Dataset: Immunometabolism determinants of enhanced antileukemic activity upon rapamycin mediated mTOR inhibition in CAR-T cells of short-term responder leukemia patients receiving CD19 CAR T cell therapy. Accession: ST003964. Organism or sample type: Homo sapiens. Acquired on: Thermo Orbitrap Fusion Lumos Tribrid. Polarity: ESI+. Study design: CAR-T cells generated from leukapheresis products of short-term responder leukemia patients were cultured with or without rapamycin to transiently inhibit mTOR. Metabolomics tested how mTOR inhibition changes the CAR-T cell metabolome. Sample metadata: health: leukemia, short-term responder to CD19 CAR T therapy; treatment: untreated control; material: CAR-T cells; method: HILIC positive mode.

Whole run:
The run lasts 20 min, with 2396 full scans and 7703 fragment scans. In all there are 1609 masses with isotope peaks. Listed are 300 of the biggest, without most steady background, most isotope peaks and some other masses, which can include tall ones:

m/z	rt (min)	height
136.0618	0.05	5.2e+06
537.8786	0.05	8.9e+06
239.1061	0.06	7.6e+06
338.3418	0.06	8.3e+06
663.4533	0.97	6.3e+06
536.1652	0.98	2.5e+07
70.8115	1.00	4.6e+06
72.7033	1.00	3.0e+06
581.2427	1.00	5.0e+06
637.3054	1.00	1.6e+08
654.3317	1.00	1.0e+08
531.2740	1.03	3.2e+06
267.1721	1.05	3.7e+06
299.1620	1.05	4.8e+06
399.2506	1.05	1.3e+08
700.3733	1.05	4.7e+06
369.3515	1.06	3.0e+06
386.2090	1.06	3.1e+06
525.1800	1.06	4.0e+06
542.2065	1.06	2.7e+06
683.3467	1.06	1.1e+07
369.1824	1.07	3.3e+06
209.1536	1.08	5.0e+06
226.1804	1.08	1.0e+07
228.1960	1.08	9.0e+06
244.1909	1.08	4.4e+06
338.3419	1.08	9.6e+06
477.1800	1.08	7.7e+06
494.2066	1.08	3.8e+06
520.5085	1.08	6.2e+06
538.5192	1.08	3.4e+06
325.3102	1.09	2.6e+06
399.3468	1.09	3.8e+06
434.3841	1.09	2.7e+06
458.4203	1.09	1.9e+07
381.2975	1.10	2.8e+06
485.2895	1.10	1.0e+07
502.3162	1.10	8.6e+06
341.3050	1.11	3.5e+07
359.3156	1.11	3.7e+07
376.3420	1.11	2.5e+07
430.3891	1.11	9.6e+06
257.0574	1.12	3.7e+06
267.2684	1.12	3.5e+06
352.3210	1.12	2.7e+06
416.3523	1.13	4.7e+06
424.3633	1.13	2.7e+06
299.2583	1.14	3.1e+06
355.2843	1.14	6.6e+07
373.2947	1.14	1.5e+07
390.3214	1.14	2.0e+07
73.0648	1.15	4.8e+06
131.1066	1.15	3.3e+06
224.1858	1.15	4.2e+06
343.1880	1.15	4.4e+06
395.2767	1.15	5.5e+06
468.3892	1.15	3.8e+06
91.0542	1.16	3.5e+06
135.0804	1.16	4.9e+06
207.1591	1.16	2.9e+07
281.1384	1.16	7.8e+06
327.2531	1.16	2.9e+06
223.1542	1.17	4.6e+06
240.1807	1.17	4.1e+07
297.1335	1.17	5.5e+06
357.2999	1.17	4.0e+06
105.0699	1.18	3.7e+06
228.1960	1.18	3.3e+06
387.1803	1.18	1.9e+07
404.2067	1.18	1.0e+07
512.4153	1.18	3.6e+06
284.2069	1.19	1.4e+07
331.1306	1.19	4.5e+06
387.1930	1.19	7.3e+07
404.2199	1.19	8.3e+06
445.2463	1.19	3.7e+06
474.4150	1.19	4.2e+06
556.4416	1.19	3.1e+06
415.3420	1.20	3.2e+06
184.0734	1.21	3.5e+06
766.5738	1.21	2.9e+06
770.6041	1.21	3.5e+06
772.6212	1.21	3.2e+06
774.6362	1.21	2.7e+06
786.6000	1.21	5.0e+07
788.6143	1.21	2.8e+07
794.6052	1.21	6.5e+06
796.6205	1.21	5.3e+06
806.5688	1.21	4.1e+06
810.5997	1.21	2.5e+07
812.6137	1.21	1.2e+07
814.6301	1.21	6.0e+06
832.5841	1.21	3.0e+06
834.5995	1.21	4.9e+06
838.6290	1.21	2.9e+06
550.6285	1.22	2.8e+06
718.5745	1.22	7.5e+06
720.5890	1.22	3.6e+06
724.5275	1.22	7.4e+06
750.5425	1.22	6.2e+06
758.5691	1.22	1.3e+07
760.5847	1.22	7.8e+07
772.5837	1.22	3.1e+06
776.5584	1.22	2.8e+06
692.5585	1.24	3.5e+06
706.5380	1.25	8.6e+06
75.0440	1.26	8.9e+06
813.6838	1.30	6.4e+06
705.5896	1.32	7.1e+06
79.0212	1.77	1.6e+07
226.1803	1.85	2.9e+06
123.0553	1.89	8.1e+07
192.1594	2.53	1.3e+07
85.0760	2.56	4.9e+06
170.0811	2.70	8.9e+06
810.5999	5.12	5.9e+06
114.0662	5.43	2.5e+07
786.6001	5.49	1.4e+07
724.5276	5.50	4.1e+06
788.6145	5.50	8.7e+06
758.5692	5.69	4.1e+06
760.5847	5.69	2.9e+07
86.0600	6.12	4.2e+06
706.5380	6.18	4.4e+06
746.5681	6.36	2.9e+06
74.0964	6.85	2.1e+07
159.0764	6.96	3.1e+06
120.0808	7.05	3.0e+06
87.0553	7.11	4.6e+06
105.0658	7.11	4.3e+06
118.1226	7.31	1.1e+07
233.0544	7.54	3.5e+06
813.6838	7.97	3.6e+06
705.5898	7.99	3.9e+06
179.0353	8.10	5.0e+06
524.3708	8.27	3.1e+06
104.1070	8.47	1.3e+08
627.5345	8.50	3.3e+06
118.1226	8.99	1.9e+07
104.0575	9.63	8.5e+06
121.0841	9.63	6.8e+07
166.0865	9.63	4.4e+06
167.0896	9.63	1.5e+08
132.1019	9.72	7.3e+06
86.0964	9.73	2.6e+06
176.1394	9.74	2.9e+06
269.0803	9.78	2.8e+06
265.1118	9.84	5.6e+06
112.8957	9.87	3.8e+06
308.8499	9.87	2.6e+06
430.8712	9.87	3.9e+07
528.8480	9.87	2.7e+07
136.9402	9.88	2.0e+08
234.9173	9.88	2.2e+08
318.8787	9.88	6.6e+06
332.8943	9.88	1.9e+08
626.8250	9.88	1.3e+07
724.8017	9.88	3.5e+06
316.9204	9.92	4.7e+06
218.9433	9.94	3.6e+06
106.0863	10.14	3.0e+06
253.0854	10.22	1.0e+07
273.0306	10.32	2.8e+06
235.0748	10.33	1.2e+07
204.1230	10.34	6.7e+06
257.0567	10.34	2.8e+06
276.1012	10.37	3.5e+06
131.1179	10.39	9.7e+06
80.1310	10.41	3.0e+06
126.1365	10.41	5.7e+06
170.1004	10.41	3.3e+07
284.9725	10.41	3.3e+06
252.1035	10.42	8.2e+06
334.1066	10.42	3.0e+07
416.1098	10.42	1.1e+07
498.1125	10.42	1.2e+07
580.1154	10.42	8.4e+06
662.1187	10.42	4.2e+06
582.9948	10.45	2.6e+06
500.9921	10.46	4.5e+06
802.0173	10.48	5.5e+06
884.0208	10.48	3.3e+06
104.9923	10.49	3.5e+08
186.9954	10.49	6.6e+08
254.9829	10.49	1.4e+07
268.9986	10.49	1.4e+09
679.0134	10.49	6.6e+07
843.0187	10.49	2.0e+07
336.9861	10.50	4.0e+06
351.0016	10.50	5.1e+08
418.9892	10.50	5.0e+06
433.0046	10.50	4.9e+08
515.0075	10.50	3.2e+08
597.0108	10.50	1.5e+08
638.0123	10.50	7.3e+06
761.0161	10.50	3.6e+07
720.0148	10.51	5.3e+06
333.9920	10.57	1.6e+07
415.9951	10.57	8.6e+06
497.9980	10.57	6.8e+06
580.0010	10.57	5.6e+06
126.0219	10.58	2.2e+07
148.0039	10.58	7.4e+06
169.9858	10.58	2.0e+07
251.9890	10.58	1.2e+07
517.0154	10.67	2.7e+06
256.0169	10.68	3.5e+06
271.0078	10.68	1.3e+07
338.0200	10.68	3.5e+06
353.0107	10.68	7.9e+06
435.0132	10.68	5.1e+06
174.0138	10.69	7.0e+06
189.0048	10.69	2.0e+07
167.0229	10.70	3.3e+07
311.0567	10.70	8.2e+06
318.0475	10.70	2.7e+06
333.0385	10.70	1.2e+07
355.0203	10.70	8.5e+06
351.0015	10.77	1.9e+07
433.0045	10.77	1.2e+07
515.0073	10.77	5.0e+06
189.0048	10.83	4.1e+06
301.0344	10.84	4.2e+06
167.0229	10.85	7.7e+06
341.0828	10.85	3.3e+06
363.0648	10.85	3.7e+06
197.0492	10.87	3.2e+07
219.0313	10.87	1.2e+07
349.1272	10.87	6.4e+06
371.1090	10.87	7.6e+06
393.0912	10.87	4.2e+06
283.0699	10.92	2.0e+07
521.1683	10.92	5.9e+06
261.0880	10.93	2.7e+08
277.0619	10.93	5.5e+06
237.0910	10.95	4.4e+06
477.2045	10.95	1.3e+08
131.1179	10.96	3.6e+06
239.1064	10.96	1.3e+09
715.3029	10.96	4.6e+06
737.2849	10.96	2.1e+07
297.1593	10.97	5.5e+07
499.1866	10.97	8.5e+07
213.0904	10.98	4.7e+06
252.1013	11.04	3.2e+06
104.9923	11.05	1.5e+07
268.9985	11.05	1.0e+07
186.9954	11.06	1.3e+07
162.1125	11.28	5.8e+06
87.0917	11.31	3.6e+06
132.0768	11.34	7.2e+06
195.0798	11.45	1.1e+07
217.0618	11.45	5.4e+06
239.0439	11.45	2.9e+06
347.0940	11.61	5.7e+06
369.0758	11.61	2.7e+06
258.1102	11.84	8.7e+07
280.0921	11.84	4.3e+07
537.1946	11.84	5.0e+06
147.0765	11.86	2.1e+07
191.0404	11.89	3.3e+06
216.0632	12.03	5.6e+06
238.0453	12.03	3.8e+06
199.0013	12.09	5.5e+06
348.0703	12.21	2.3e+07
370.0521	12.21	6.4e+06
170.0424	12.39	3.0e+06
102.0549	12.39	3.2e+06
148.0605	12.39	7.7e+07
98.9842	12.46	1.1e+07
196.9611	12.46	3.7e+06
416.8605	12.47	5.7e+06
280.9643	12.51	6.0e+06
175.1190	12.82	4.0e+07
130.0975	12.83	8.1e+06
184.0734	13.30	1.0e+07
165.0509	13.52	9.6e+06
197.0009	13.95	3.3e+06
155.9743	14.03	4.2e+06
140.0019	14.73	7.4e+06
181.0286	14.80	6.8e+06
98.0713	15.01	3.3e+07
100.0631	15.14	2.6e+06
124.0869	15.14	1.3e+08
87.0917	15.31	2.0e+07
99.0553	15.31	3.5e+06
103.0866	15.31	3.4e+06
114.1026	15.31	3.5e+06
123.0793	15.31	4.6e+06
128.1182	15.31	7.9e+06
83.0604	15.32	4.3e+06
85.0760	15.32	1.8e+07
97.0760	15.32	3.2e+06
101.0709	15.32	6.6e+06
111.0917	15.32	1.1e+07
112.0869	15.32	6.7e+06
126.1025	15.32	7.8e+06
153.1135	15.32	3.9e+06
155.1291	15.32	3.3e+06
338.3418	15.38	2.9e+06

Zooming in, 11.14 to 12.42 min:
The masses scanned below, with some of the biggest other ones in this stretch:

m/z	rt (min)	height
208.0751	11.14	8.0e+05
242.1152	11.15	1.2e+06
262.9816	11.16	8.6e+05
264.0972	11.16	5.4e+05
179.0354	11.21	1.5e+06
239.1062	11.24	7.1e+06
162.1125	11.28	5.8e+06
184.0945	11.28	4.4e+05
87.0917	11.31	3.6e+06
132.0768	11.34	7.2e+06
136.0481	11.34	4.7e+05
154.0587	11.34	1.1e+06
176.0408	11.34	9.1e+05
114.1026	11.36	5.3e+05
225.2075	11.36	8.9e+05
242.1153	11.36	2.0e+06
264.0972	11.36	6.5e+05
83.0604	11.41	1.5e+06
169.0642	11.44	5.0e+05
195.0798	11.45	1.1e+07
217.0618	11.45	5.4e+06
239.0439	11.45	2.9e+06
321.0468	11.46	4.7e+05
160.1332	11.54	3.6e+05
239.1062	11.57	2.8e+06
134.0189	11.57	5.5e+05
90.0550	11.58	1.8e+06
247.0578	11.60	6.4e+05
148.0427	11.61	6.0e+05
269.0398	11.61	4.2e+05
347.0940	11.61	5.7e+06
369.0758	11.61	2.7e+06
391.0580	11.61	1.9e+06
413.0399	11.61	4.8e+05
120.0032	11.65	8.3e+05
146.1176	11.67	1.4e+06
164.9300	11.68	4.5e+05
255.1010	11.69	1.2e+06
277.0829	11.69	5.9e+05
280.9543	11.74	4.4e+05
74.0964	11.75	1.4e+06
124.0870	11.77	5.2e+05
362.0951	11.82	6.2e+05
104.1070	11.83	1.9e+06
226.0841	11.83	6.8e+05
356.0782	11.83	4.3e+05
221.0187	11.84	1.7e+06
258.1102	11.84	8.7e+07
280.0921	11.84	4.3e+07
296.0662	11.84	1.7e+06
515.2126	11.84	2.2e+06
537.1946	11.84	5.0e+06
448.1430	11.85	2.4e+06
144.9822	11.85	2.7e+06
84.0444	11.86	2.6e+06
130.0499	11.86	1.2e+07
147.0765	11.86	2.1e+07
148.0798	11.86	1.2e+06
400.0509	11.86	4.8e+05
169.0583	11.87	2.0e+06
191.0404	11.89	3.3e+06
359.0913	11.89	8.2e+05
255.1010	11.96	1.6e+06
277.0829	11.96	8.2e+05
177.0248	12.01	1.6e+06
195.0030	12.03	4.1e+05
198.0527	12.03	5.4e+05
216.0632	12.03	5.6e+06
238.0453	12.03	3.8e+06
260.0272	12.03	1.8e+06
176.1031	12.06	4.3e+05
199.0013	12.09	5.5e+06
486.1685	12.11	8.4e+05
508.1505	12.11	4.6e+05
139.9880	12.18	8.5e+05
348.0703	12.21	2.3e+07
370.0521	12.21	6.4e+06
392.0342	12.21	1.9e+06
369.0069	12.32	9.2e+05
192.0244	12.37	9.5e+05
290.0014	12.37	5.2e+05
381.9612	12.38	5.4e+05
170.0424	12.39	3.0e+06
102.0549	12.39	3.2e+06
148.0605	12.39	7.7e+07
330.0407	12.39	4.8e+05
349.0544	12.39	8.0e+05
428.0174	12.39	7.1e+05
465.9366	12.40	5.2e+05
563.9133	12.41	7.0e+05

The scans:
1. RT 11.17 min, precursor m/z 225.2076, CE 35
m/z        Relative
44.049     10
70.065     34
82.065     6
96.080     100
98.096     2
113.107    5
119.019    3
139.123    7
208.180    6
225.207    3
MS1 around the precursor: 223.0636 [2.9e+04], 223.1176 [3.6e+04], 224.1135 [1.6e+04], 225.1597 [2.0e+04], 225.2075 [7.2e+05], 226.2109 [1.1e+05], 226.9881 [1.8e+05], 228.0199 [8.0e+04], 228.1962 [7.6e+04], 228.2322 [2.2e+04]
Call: Ion C12H25N4+, likely [M+H]+ of C12H24N4; structure open. Estimated probability 0.91.
Fragment ions:
225.207 = C12H25N4+ precursor
208.180 = C12H22N3+ (loss of NH3)
139.123 = C8H15N2+ (loss of C4H10N2)
113.107 = C6H13N2+
96.080 = C6H10N+
82.065 = C5H8N+
70.065 = C4H8N+
44.049 = C2H6N+
Ranked candidates for C12H24N4 [M+H]+:
CC1CC2NC(C)NC3NC(C)CC(N1)C23: 0.19
5,12-dimethyl-1,4,8,11-tetrazacyclotetradeca-4,11-diene, CC1=NCCNCCC(C)=NCCNCC1: 0.08
CC1CC2NC(C)CC3NC(C)CC(N1)N32: 0.07
not listed: 0.66

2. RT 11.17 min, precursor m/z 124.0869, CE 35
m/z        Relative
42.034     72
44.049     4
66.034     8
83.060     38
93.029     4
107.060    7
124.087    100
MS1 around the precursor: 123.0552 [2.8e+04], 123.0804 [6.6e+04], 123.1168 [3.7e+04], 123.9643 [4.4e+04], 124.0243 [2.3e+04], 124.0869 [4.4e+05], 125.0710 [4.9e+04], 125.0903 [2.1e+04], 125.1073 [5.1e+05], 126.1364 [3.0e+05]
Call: Ion formula C6H10N3+; adduct and structure open. Estimated probability 1.00.
Fragment ions:
124.087 = C6H10N3+ precursor
107.060 = C6H7N2+ (loss of NH3)
83.060 = C4H7N2+ (loss of C2H3N)
66.034 = C4H4N+ (loss of C2H6N2)
44.049 = C2H6N+ (loss of C4H4N2)
42.034 = C2H4N+ (loss of C4H6N2)

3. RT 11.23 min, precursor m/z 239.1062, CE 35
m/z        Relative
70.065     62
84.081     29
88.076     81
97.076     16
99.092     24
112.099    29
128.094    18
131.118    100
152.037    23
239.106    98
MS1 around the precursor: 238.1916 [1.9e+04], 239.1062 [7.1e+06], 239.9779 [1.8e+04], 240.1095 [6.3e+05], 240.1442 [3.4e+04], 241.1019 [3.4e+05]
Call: [M+H]+ of 4-(2-Hydroxyethyl)-1-piperazineethanesulfonic acid (C8H18N2O4S); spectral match. O=S(=O)([O-])CCN1CC[NH+](CCO)CC1 Isomers are not excluded.
Fragment ions:
239.106 = C8H19N2O4S+ precursor
152.037 = C4H10NO3S+ (loss of C4H9NO)
131.118 = C6H15N2O+
99.092 = C5H11N2+
97.076 = C5H9N2+
88.076 = C4H10NO+
84.081 = C5H10N+
70.065 = C4H8N+

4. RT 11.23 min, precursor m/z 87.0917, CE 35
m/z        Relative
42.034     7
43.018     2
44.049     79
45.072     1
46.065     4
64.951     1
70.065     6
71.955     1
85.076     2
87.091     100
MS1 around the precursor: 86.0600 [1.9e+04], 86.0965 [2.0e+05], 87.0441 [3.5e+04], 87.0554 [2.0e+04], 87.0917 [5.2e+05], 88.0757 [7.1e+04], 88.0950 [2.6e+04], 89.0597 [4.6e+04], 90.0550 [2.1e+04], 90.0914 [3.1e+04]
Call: Ion formula C4H11N2+; adduct and structure open. Estimated probability 1.00.
Fragment ions:
87.091 = C4H11N2+ precursor
70.065 = C4H8N+ (loss of NH3)
46.065 = C2H8N+ (loss of C2H3N)
44.049 = C2H6N+ (loss of C2H5N)
42.034 = C2H4N+ (loss of C2H7N)

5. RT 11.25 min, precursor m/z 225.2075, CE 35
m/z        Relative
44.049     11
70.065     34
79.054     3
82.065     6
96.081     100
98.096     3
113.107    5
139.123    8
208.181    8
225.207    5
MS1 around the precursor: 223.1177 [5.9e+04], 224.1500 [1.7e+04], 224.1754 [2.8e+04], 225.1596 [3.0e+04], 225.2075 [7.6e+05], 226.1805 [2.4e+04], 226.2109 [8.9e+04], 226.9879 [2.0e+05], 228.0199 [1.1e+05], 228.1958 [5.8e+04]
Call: Ion C12H25N4+, likely [M+H]+ of C12H24N4; structure open. Estimated probability 0.91.
Fragment ions:
225.207 = C12H25N4+ precursor
208.181 = C12H22N3+ (loss of NH3)
139.123 = C8H15N2+ (loss of C4H10N2)
113.107 = C6H13N2+
96.081 = C6H10N+
82.065 = C5H8N+
70.065 = C4H8N+
44.049 = C2H6N+
Ranked candidates for C12H24N4 [M+H]+:
CC1CC2NC(C)NC3NC(C)CC(N1)C23: 0.19
5,12-dimethyl-1,4,8,11-tetrazacyclotetradeca-4,11-diene, CC1=NCCNCCC(C)=NCCNCC1: 0.08
CC1CC2NC(C)CC3NC(C)CC(N1)N32: 0.07
not listed: 0.66

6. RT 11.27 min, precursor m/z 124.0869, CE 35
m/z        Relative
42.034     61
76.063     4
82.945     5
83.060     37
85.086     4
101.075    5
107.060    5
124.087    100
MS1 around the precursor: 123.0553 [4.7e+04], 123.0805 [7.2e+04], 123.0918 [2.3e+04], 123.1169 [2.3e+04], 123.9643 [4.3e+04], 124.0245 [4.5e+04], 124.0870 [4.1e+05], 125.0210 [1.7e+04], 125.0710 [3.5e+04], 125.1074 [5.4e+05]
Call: Ion formula C6H10N3+; adduct and structure open. Estimated probability 1.00.
Fragment ions:
124.087 = C6H10N3+ precursor
107.060 = C6H7N2+ (loss of NH3)
83.060 = C4H7N2+ (loss of C2H3N)
42.034 = C2H4N+ (loss of C4H6N2)

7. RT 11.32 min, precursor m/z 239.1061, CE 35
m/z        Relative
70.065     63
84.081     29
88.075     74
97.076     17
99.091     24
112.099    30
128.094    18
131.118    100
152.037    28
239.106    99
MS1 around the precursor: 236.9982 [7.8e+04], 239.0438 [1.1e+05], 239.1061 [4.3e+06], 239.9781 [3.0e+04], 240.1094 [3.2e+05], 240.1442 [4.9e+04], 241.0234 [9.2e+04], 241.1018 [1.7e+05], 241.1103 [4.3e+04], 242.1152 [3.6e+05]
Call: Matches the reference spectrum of 4-(2-Hydroxyethyl)-1-piperazineethanesulfonic acid. Formula C8H18N2O4S, ion [M+H]+, structure O=S(=O)([O-])CCN1CC[NH+](CCO)CC1. No standard was run, so an isomer is possible.
Fragment ions:
239.106 = C8H19N2O4S+ precursor
152.037 = C4H10NO3S+ (loss of C4H9NO)
131.118 = C6H15N2O+
99.091 = C5H11N2+
97.076 = C5H9N2+
88.075 = C4H10NO+
84.081 = C5H10N+
70.065 = C4H8N+

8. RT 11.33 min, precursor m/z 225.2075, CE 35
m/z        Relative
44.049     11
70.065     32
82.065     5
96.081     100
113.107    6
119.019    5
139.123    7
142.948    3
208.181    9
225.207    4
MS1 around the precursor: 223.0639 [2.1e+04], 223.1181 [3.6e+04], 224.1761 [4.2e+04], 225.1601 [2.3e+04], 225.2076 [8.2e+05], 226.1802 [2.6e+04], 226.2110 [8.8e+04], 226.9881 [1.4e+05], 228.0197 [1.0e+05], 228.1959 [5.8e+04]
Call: Ion C12H25N4+, likely [M+H]+ of C12H24N4; structure open. Estimated probability 0.91.
Fragment ions:
225.207 = C12H25N4+ precursor
208.181 = C12H22N3+ (loss of NH3)
139.123 = C8H15N2+ (loss of C4H10N2)
113.107 = C6H13N2+
96.081 = C6H10N+
82.065 = C5H8N+
70.065 = C4H8N+
44.049 = C2H6N+
Ranked candidates for C12H24N4 [M+H]+:
CC1CC2NC(C)NC3NC(C)CC(N1)C23: 0.19
5,12-dimethyl-1,4,8,11-tetrazacyclotetradeca-4,11-diene, CC1=NCCNCCC(C)=NCCNCC1: 0.08
CC1CC2NC(C)CC3NC(C)CC(N1)N32: 0.07
not listed: 0.66

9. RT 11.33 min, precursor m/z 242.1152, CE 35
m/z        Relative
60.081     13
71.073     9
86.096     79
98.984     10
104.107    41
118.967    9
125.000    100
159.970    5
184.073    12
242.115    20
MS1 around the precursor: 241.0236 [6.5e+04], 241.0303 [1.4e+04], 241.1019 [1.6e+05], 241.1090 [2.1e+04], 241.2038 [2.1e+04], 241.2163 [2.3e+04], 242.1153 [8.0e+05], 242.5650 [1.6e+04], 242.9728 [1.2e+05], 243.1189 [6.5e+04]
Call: Ion formula C8H21NO5P+; adduct and structure open. Estimated probability 0.95.
Fragment ions:
242.115 = C8H21NO5P+ precursor
184.073 = C5H15NO4P+ (loss of C3H6O)
125.000 = C2H6O4P+
104.107 = C5H14NO+
98.984 = H4O4P+
86.096 = C5H12N+
60.081 = C3H10N+
Ranked candidates:
C[N+](C)(C)CCOP(=O)(O)OCCCO as [M+H]+: 0.17
CC(O)COP(=O)([O-])OCC[N+](C)(C)C as [M+H]+ (in silico): 0.10
CC(CO)OP(=O)([O-])OCC[N+](C)(C)C as [M+H]+ (in silico): 0.05
not listed: 0.68

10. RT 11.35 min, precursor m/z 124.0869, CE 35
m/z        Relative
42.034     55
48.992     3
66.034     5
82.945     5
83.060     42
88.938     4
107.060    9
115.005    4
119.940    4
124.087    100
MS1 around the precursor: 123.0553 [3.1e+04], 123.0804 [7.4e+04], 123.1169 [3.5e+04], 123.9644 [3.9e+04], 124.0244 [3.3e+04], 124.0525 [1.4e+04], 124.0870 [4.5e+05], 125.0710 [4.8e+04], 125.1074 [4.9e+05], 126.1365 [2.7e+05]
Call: Ion formula C6H10N3+; adduct and structure open. Estimated probability 1.00.
Fragment ions:
124.087 = C6H10N3+ precursor
107.060 = C6H7N2+ (loss of NH3)
83.060 = C4H7N2+ (loss of C2H3N)
66.034 = C4H4N+ (loss of C2H6N2)
42.034 = C2H4N+ (loss of C4H6N2)

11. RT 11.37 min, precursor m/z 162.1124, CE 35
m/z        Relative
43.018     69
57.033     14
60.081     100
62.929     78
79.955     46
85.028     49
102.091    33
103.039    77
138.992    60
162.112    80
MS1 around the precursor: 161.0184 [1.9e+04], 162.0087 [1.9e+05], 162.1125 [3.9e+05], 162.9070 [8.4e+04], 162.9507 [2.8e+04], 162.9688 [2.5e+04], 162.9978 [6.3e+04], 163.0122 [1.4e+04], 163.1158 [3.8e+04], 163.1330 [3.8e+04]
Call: Ion formula C7H16NO3+; adduct and structure open. Estimated probability 0.99.
Fragment ions:
162.112 = C7H16NO3+ precursor
103.039 = C4H7O3+ (loss of C3H9N)
102.091 = C5H12NO+ (loss of C2H4O2)
85.028 = C4H5O2+
60.081 = C3H10N+
57.033 = C3H5O+
43.018 = C2H3O+

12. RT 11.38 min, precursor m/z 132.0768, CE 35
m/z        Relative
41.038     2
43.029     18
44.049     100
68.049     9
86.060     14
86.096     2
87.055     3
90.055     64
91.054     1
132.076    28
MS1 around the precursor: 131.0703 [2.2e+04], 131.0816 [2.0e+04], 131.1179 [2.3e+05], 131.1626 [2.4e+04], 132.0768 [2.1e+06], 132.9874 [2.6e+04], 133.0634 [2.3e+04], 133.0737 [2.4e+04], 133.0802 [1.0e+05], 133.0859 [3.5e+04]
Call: [M+H]+ of Creatine (C4H9N3O2); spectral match. CN(CC(=O)O)C(=N)N.
Fragment ions:
132.076 = C4H10N3O2+ precursor
90.055 = C3H8NO2+ (loss of CH2N2)
87.055 = C3H7N2O+ (loss of CH3NO)
44.049 = C2H6N+ (loss of C2H4N2O2)

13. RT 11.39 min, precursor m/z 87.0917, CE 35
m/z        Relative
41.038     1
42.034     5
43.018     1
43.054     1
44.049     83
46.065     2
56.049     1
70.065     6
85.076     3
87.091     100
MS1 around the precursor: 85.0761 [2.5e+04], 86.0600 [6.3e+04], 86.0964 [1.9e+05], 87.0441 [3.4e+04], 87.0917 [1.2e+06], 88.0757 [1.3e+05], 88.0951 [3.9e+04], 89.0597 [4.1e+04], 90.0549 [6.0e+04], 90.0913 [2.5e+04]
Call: Ion formula C4H11N2+; adduct and structure open. Estimated probability 1.00.
Fragment ions:
87.091 = C4H11N2+ precursor
70.065 = C4H8N+ (loss of NH3)
44.049 = C2H6N+ (loss of C2H5N)
42.034 = C2H4N+ (loss of C2H7N)

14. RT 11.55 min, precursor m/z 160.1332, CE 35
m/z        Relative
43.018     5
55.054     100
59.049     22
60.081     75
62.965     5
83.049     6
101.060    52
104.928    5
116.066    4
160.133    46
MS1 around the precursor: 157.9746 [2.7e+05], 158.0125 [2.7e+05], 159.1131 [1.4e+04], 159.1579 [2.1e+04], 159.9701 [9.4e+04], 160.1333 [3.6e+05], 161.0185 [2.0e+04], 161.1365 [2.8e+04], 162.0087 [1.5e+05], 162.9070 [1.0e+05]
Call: Ion formula C8H18NO2+; adduct and structure open. Estimated probability 1.00.
Fragment ions:
160.133 = C8H18NO2+ precursor
101.060 = C5H9O2+ (loss of C3H9N)
83.049 = C5H7O+
60.081 = C3H10N+
59.049 = C3H7O+
55.054 = C4H7+
43.018 = C2H3O+

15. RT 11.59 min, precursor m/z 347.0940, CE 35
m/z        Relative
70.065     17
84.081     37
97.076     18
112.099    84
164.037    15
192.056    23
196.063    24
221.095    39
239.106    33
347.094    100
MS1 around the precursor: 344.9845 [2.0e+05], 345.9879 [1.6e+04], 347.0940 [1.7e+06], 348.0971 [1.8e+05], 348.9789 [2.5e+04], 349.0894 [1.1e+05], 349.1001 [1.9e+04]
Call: Ion C10H23N2O7S2+, likely [M+H]+ of C10H22N2O7S2; structure open. Estimated probability 0.97.
Fragment ions:
347.094 = C10H23N2O7S2+ precursor
239.106 = C8H19N2O4S+
221.095 = C8H17N2O3S+
196.063 = C6H14NO4S+
164.037 = C5H10NO3S+
97.076 = C5H9N2+
84.081 = C5H10N+
70.065 = C4H8N+
Ranked candidates for C10H22N2O7S2 [M+H]+:
O=S(=O)(O)CCOCCN1CCN(CCS(=O)(=O)O)CC1 (in silico): 0.21
O=S(=O)(O)CCOS(=O)(=O)CCN1CCN(CCO)CC1: 0.05
not listed: 0.74

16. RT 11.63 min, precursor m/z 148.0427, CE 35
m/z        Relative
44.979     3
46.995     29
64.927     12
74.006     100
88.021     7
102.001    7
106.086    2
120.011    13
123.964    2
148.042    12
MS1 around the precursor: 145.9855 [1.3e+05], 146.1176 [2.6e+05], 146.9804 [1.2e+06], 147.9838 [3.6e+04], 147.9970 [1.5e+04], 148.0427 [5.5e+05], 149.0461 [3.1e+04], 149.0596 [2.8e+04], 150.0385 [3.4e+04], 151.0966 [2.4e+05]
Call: Ion formula C5H10NO2S+; adduct and structure open. Estimated probability 0.99.
Fragment ions:
148.042 = C5H10NO2S+ precursor
120.011 = C3H6NO2S+ (loss of C2H4)
102.001 = C3H4NOS+ (loss of C2H6O)
88.021 = C3H6NS+ (loss of C2H4O2)
74.006 = C2H4NS+ (loss of C3H6O2)
46.995 = CH3S+

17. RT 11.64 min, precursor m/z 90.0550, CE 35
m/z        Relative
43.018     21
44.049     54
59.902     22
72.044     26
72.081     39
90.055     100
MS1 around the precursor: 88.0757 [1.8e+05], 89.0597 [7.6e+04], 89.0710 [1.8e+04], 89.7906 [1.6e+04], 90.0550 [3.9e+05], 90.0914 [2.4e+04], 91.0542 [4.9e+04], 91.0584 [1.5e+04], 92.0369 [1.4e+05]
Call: Ion C3H8NO2+, likely [M+H]+ of C3H7NO2; structure open. Estimated probability 0.99.
Fragment ions:
90.055 = C3H8NO2+ precursor
72.044 = C3H6NO+ (loss of H2O)
44.049 = C2H6N+ (loss of CH2O2)
43.018 = C2H3O+ (loss of CH5NO)
Ranked candidates for C3H7NO2 [M+H]+:
beta-Alanine, NCCC(=O)O: 0.13
Alanine, CC(N)C(=O)O: 0.07
2-hydroxy-N-methylacetamide, CNC(=O)CO: 0.04
Sarcosine, CNCC(=O)O: 0.04
not listed: 0.72

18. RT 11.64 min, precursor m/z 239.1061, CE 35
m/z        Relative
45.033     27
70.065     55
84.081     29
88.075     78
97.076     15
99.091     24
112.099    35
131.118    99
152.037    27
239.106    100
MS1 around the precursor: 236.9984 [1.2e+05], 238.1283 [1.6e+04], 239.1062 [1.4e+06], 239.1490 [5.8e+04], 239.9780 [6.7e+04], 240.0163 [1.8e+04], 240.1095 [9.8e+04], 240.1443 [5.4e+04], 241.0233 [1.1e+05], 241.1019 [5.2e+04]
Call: Neutral formula C8H18N2O4S ([M+H]+); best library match 4-(2-Hydroxyethyl)-1-piperazineethanesulfonic acid, SMILES O=S(=O)([O-])CCN1CC[NH+](CCO)CC1. Stereochemistry is not determined.
Fragment ions:
239.106 = C8H19N2O4S+ precursor
152.037 = C4H10NO3S+ (loss of C4H9NO)
131.118 = C6H15N2O+
99.091 = C5H11N2+
97.076 = C5H9N2+
88.075 = C4H10NO+
84.081 = C5H10N+
70.065 = C4H8N+
45.033 = C2H5O+

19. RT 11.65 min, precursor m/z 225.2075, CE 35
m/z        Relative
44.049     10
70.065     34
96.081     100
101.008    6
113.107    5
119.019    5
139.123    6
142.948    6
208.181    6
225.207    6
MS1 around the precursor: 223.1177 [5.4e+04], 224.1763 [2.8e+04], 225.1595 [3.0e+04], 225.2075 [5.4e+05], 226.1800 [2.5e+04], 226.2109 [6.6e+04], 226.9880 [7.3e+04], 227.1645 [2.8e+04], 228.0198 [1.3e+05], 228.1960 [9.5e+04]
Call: Ion C12H25N4+, likely [M+H]+ of C12H24N4; structure open. Estimated probability 0.90.
Fragment ions:
225.207 = C12H25N4+ precursor
208.181 = C12H22N3+ (loss of NH3)
139.123 = C8H15N2+ (loss of C4H10N2)
113.107 = C6H13N2+
96.081 = C6H10N+
70.065 = C4H8N+
44.049 = C2H6N+
Ranked candidates for C12H24N4 [M+H]+:
CC1CC2NC(C)NC3NC(C)CC(N1)C23: 0.19
5,12-dimethyl-1,4,8,11-tetrazacyclotetradeca-4,11-diene, CC1=NCCNCCC(C)=NCCNCC1: 0.08
CC1CC2NC(C)CC3NC(C)CC(N1)N32: 0.07
not listed: 0.66

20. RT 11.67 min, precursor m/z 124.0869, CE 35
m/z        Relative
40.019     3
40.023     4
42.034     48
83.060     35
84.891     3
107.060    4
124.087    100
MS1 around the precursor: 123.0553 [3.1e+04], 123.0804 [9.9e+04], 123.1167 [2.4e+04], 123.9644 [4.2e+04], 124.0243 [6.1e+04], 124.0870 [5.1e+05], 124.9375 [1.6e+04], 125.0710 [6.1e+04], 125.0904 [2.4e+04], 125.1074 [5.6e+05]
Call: Ion formula C6H10N3+; adduct and structure open. Estimated probability 1.00.
Fragment ions:
124.087 = C6H10N3+ precursor
107.060 = C6H7N2+ (loss of NH3)
83.060 = C4H7N2+ (loss of C2H3N)
42.034 = C2H4N+ (loss of C4H6N2)
40.019 = C2H2N+ (loss of C4H8N2)

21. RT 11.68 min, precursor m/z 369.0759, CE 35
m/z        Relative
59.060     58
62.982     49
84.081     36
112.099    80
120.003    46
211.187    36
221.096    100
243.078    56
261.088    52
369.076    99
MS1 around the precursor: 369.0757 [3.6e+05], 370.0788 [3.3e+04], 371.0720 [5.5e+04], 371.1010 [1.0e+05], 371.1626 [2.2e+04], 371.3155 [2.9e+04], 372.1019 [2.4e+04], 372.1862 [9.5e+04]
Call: Comes out with scan 15, and together they fit one molecule, C10H22N2O7S2, as [M+H]+ there and [M+Na]+ here. That would make the ion C10H22N2NaO7S2+.
Fragment ions:
369.076 = C10H22N2NaO7S2+ precursor
261.088 = C8H18N2NaO4S+
221.096 = C8H17N2O3S+
120.003 = C7H4S+•
84.081 = C5H10N+
59.060 = C2H7N2+

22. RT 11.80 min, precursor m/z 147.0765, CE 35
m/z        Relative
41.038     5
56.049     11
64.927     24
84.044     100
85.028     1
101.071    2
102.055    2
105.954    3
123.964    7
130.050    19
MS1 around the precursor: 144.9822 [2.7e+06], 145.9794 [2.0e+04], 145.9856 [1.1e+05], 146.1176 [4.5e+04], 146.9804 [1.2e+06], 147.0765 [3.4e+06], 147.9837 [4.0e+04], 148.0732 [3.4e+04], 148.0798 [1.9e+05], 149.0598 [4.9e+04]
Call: [M+H]+ of C5H10N2O3, probably Glutamine, NC(=O)CCC(N)C(=O)O. Estimated probability 0.90.
Fragment ions:
130.050 = C5H8NO3+ (loss of NH3)
84.044 = C4H6NO+ (loss of CH5NO2)
56.049 = C3H6N+ (loss of C2H5NO3)
41.038 = C3H5+
Ranked candidates for C5H10N2O3 [M+H]+:
Glutamine, NC(=O)CCC(N)C(=O)O: 0.90
not listed: 0.10

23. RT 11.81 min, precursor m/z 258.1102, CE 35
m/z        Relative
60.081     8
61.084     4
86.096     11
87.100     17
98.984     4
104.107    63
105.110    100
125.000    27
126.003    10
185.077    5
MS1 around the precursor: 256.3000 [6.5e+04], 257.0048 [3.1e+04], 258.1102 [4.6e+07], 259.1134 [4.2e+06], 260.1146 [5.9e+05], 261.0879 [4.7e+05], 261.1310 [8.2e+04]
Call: Ion formula C8H21NO6P+; adduct and structure open. Much of the strong signal is not assigned to this ion.

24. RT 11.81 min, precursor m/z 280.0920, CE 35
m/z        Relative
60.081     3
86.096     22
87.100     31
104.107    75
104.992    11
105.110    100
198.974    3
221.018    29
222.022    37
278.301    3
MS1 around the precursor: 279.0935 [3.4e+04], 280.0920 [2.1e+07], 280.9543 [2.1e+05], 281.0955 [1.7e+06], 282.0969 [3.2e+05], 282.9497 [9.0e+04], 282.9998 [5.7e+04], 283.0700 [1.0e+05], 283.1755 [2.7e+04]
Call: Comes out with scan 23, and the two masses fit one molecule, C8H20NO6P, as [M+H]+ there and [M+Na]+ here. That would make the ion C8H20NNaO6P+.

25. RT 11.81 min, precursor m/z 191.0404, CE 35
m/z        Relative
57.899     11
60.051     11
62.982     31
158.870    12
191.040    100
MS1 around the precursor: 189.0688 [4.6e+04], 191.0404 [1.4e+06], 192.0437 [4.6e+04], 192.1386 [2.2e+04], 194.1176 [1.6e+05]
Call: Comes out with scan 22, and together they fit one molecule, C5H10N2O3, as [M+H]+ there and [M+2Na-H]+ here. From this scan alone: Reads as inorganic or metal-containing ion. Estimated probability 0.65.

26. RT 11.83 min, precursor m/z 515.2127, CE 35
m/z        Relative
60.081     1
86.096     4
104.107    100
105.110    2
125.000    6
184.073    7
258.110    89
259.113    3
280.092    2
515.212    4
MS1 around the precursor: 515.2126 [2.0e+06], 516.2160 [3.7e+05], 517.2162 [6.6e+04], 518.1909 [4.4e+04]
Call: Comes out with scan 23, and the two masses fit one molecule, C8H20NO6P, as [M+H]+ there and [2M+H]+ here. The ion is then C16H41N2O12P2+.
Fragment ions:
515.212 = C16H41N2O12P2+ precursor
258.110 = C8H21NO6P+
184.073 = C5H15NO4P+
125.000 = C2H6O4P+
104.107 = C5H14NO+

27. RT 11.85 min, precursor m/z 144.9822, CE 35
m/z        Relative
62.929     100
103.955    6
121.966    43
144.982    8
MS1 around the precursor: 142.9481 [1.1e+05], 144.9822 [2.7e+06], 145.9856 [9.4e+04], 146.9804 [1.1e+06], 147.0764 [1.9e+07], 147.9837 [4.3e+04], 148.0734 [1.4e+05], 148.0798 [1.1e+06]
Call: Reads as inorganic or metal-containing ion. Estimated probability 0.80.

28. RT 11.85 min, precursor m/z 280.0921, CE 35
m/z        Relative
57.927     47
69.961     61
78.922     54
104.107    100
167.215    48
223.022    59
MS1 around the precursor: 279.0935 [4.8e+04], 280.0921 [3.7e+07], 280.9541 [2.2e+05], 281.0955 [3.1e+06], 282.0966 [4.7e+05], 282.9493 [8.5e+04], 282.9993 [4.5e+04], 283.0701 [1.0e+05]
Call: Appears at about the same time as scan 23, and the two masses fit one molecule, C8H20NO6P, as [M+H]+ there and [M+Na]+ here. Tentatively Glycero-3-phosphocholine, C[N+](C)(C)CCOP(=O)([O-])OCC(O)CO (C8H20NO6P, [M+Na]+). Much of the strong signal is not assigned to this ion.

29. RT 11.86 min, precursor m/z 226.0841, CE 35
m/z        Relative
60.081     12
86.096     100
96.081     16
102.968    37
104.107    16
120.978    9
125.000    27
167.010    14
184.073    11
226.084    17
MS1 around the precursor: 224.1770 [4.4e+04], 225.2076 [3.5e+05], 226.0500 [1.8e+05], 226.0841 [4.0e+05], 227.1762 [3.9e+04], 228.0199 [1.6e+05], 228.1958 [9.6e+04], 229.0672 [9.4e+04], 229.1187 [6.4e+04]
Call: Tentative composition C7H17NO5P+. Estimated probability 0.75.
Fragment ions:
226.084 = C7H17NO5P+ precursor
184.073 = C5H15NO4P+ (loss of C2H2O)
167.010 = C4H8O5P+ (loss of C3H9N)
125.000 = C2H6O4P+
104.107 = C5H14NO+
96.081 = C6H10N+
86.096 = C5H12N+
60.081 = C3H10N+
Ranked candidates for C7H17NO5P [M]+:
2-[acetyloxy(hydroxy)phosphoryl]oxyethyl-trimethylazanium, CC(=O)OP(=O)(O)OCC[N+](C)(C)C: 0.11
2-[hydroxy(2-oxoethoxy)phosphoryl]oxyethyl-trimethylazanium, C[N+](C)(C)CCOP(=O)(O)OCC=O: 0.08
not listed: 0.81

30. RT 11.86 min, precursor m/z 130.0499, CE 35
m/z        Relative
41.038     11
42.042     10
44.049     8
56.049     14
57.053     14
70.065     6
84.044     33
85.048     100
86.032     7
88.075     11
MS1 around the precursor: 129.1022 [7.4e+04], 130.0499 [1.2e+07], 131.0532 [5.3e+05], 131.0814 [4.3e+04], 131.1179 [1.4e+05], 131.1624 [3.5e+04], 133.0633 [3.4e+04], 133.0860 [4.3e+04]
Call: Comes out with scan 22, and together they fit one molecule, C5H10N2O3, as [M+H]+ there and [M+H-NH3]+ here. The ion is then C5H8NO3+.

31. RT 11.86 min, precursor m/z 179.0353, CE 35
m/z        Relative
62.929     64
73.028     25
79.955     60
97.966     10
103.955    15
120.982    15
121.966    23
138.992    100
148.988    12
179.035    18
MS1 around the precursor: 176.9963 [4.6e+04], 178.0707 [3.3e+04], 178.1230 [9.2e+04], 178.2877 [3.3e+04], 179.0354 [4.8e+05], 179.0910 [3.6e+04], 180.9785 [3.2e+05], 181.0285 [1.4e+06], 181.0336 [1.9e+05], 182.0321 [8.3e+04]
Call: Low-mass fragments fit 73.028 C3H5O2+.

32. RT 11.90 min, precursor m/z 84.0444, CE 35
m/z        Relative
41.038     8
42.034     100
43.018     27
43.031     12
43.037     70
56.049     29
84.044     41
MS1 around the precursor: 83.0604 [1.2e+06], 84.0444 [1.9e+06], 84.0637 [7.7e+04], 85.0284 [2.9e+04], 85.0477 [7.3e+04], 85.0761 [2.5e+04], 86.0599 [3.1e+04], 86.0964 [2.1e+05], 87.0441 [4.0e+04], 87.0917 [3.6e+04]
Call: Appears at about the same time as scan 22, which has this ion among its fragments, so it may be a piece broken off in the ion source. Without that clue: Ion formula C4H6NO+; adduct and structure open. May be an in-source fragment. Estimated probability 0.97.
Fragment ions:
84.044 = C4H6NO+ precursor
56.049 = C3H6N+ (loss of CO)
43.018 = C2H3O+ (loss of C2H3N)
42.034 = C2H4N+ (loss of C2H2O)
41.038 = C3H5+ (loss of HNCO)

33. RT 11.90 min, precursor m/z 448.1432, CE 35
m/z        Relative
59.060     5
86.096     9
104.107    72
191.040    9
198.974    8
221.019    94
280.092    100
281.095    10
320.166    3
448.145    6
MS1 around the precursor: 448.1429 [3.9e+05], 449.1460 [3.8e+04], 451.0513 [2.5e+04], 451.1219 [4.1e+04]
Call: Low-mass fragments fit 104.107 C5H14NO+, 86.096 C5H12N+.

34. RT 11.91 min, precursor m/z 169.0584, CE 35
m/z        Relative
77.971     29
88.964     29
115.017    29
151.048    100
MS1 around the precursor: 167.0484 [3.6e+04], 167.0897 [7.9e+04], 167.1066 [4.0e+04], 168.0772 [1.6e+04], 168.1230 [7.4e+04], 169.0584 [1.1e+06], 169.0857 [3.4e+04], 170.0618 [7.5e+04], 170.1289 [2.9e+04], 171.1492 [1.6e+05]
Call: Appears at about the same time as scan 22, and the two masses fit one molecule, C5H10N2O3, as [M+H]+ there and [M+Na]+ here. So this ion is probably C5H10N2NaO3+.
Fragment ions:
151.048 = C5H8N2NaO2+ (loss of H2O)
Ranked candidates for C5H10N2O3 [M+Na]+:
Glutamine, NC(=O)CCC(N)C(=O)O: 0.27
not listed: 0.73

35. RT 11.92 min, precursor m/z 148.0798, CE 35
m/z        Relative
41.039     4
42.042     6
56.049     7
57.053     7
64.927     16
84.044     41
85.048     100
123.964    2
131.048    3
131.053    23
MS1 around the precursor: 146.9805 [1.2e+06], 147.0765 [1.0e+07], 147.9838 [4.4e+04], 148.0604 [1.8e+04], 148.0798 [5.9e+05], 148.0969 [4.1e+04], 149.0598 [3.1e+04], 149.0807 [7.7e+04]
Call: Ion formula C5H11N2O3+; adduct and structure open. The selected precursor is its M+1 isotope peak.

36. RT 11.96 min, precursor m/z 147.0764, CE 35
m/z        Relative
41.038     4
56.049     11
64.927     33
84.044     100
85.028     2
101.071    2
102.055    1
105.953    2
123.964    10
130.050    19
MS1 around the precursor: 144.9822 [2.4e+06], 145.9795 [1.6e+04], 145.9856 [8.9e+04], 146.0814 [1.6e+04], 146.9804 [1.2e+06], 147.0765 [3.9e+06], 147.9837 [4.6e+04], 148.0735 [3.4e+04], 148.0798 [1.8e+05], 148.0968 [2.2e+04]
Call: [M+H]+ of C5H10N2O3, probably Glutamine, NC(=O)CCC(N)C(=O)O. Estimated probability 0.90.
Fragment ions:
130.050 = C5H8NO3+ (loss of NH3)
84.044 = C4H6NO+ (loss of CH5NO2)
56.049 = C3H6N+ (loss of C2H5NO3)
41.038 = C3H5+
Ranked candidates for C5H10N2O3 [M+H]+:
Glutamine, NC(=O)CCC(N)C(=O)O: 0.90
not listed: 0.10

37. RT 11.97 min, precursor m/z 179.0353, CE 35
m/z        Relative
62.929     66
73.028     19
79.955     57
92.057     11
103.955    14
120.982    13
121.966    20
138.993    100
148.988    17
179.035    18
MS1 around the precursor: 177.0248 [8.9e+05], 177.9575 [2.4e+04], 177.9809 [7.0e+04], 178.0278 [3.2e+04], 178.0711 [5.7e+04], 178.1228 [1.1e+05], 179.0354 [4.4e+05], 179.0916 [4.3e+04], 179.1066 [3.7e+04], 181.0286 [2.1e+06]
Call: Low-mass fragments fit 73.028 C3H5O2+.

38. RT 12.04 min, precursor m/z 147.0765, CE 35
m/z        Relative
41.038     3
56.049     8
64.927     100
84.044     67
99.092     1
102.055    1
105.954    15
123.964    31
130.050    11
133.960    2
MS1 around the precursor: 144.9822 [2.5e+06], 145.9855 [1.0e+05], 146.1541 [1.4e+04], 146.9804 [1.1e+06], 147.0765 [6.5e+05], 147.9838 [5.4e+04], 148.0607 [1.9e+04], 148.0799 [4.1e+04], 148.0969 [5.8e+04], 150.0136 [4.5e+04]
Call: Ion formula C5H11N2O3+; adduct and structure open. Much of the strong signal is not assigned to this ion. The spectrum may be mixed.

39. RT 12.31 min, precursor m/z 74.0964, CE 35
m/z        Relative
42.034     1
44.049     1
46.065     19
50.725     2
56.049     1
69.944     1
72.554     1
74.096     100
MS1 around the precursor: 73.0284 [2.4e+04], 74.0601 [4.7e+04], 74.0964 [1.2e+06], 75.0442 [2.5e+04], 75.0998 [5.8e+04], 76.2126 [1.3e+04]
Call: Ion formula C4H12N+; adduct and structure open. Estimated probability 1.00. Class: Organonitrogen compounds. May be an in-source fragment.
Fragment ions:
74.096 = C4H12N+ precursor
46.065 = C2H8N+ (loss of C2H4)
44.049 = C2H6N+ (loss of C2H6)

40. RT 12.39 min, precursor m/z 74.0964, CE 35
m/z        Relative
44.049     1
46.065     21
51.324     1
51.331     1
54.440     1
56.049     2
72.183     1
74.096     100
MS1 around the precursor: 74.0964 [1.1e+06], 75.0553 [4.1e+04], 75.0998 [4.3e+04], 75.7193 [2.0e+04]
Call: Ion formula C4H12N+; adduct and structure open. Estimated probability 1.00. Class: Organonitrogen compounds. May be an in-source fragment.
Fragment ions:
74.096 = C4H12N+ precursor
46.065 = C2H8N+ (loss of C2H4)
44.049 = C2H6N+ (loss of C2H6)

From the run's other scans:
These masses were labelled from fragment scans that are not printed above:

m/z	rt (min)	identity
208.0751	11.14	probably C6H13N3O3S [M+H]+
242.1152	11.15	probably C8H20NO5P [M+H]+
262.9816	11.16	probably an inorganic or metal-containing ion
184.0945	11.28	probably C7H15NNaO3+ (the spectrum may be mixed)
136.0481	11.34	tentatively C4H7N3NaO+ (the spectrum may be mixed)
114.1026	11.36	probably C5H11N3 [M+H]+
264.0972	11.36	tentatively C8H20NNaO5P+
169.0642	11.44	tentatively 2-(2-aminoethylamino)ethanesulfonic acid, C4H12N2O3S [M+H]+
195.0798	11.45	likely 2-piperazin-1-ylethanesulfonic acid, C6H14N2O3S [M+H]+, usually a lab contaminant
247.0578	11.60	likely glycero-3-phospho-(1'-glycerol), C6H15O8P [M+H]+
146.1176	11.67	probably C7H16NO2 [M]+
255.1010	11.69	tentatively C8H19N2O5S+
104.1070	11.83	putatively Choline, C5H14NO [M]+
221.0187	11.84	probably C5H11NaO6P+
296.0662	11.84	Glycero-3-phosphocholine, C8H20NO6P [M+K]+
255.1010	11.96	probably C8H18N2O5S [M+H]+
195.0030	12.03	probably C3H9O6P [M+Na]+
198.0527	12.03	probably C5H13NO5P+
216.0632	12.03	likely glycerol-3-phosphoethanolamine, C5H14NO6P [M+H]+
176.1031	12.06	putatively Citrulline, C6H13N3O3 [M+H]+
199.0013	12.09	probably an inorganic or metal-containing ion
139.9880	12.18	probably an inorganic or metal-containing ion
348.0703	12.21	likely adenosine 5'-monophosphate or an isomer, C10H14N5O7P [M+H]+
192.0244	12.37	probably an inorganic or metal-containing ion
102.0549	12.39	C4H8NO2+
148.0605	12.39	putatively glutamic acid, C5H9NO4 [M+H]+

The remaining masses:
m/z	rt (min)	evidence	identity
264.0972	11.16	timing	probably [M+Na]+ of the molecule that gives 242.1152 (C8H20NO5P)
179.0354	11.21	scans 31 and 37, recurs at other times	no label (perhaps background, or a peak's tail)
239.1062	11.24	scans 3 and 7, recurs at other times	putatively 4-(2-Hydroxyethyl)-1-piperazineethanesulfonic acid, C8H18N2O4S [M+H]+, usually a lab contaminant (perhaps background, or a peak's tail)
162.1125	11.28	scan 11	C7H16NO3+
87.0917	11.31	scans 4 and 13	C4H11N2+
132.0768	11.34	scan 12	putatively Creatine, C4H9N3O2 [M+H]+
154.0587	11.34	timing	probably [M+Na]+ of the molecule that gives 132.0768 (putatively Creatine)
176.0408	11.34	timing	probably [M+2Na-H]+ of the molecule that gives 132.0768 (putatively Creatine)
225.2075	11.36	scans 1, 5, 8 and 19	probably C12H24N4 [M+H]+
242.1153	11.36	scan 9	C8H21NO5P+
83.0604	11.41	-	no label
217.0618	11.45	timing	probably [M+Na]+ of the molecule that gives 195.0798 (likely 2-piperazin-1-ylethanesulfonic acid), usually a lab contaminant
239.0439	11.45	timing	probably [M+2Na-H]+ of the molecule that gives 195.0798 (likely 2-piperazin-1-ylethanesulfonic acid), usually a lab contaminant
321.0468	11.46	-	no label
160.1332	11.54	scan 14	C8H18NO2+
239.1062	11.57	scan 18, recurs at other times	putatively 4-(2-Hydroxyethyl)-1-piperazineethanesulfonic acid, C8H18N2O4S [M+H]+, usually a lab contaminant (perhaps background, or a peak's tail)
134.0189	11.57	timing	probably [M+2Na-H]+ of the molecule that gives 90.0550 (C3H7NO2)
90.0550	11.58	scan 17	probably C3H7NO2 [M+H]+
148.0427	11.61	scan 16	C5H10NO2S+
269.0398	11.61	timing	probably [M+Na]+ of the molecule that gives 247.0578 (likely glycero-3-phospho-(1'-glycerol))
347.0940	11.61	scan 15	probably C10H22N2O7S2 [M+H]+
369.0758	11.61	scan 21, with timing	probably [M+Na]+ of the molecule that gives 347.0940 (C10H22N2O7S2)
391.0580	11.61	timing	probably [M+2Na-H]+ of the molecule that gives 347.0940 (C10H22N2O7S2)
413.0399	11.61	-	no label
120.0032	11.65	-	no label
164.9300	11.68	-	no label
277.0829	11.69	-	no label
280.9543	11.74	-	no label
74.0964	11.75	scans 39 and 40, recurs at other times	C4H12N+ (perhaps background, or a peak's tail)
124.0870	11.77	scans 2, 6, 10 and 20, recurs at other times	C6H10N3+ (perhaps background, or a peak's tail)
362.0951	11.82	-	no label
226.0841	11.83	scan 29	tentatively C7H17NO5P+
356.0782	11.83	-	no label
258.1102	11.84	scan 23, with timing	probably [M+H]+ of the molecule that gives 296.0662 (Glycero-3-phosphocholine)
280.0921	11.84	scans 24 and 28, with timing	probably [M+Na]+ of the molecule that gives 296.0662 (Glycero-3-phosphocholine)
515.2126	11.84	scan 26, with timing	probably [2M+H]+ of the molecule that gives 296.0662 (Glycero-3-phosphocholine)
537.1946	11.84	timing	probably [2M+Na]+ of the molecule that gives 296.0662 (Glycero-3-phosphocholine)
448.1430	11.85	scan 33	no label
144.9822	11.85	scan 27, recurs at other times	probably an inorganic or metal-containing ion (perhaps background, or a peak's tail)
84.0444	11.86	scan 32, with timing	C4H6NO+, probably an in-source fragment of the molecule that gives 147.0765 (likely Glutamine)
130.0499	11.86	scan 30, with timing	probably [M+H-NH3]+ of the molecule that gives 147.0765 (likely Glutamine)
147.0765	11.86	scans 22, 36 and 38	likely Glutamine, C5H10N2O3 [M+H]+
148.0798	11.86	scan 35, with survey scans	probably an isotope peak of 147.0765
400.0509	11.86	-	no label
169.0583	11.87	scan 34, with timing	probably [M+Na]+ of the molecule that gives 147.0765 (likely Glutamine)
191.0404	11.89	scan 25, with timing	probably [M+2Na-H]+ of the molecule that gives 147.0765 (likely Glutamine)
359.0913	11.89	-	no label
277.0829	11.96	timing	probably [M+Na]+ of the molecule that gives 255.1010 (C8H18N2O5S)
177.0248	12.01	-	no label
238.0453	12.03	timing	probably [M+Na]+ of the molecule that gives 216.0632 (likely glycerol-3-phosphoethanolamine)
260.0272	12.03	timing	probably [M+2Na-H]+ of the molecule that gives 216.0632 (likely glycerol-3-phosphoethanolamine)
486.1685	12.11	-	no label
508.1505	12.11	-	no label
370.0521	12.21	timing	probably [M+Na]+ of the molecule that gives 348.0703 (likely adenosine 5'-monophosphate or an isomer)
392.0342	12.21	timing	probably [M+2Na-H]+ of the molecule that gives 348.0703 (likely adenosine 5'-monophosphate or an isomer)
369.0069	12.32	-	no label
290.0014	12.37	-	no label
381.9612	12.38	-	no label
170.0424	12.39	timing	probably [M+Na]+ of the molecule that gives 148.0605 (putatively glutamic acid)
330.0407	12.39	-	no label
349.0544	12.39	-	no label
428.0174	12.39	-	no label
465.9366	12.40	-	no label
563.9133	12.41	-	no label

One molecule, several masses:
- At 11.15 min, 2 masses probably come from one molecule, C8H20NO5P: 242.1152 [M+H]+ and 264.0972 [M+Na]+.
- At 11.34 min, 3 masses probably come from one molecule, putatively Creatine (C4H9N3O2): 132.0768 [M+H]+, 154.0587 [M+Na]+ and 176.0408 [M+2Na-H]+.
- At 11.45 min, 3 masses probably come from one molecule, likely 2-piperazin-1-ylethanesulfonic acid (C6H14N2O3S), usually a lab contaminant: 195.0798 [M+H]+, 217.0618 [M+Na]+ and 239.0439 [M+2Na-H]+.
- At 11.58 min, 2 masses probably come from one molecule, C3H7NO2: 90.0550 [M+H]+ and 134.0189 [M+2Na-H]+.
- At 11.60 min, 2 masses probably come from one molecule, likely glycero-3-phospho-(1'-glycerol) (C6H15O8P): 247.0578 [M+H]+ and 269.0398 [M+Na]+.
- At 11.61 min, 3 masses probably come from one molecule, C10H22N2O7S2: 347.0940 [M+H]+, 369.0758 [M+Na]+ and 391.0580 [M+2Na-H]+.
- At 11.84 min, 5 masses probably come from one molecule, Glycero-3-phosphocholine (C8H20NO6P): 296.0662 [M+K]+, 258.1102 [M+H]+, 280.0921 [M+Na]+, 515.2126 [2M+H]+ and 537.1946 [2M+Na]+.
- At 11.86 min, 5 masses probably come from one molecule, likely Glutamine (C5H10N2O3): 147.0765 [M+H]+, 169.0583 [M+Na]+, 191.0404 [M+2Na-H]+, 130.0499 [M+H-NH3]+ and 84.0444 fragment.
- At 11.96 min, 2 masses probably come from one molecule, C8H18N2O5S: 255.1010 [M+H]+ and 277.0829 [M+Na]+.
- At 12.03 min, 3 masses probably come from one molecule, likely glycerol-3-phosphoethanolamine (C5H14NO6P): 216.0632 [M+H]+, 238.0453 [M+Na]+ and 260.0272 [M+2Na-H]+.
- At 12.21 min, 3 masses probably come from one molecule, likely adenosine 5'-monophosphate or an isomer (C10H14N5O7P): 348.0703 [M+H]+, 370.0521 [M+Na]+ and 392.0342 [M+2Na-H]+.
- At 12.39 min, 2 masses probably come from one molecule, putatively glutamic acid (C5H9NO4): 148.0605 [M+H]+ and 170.0424 [M+Na]+.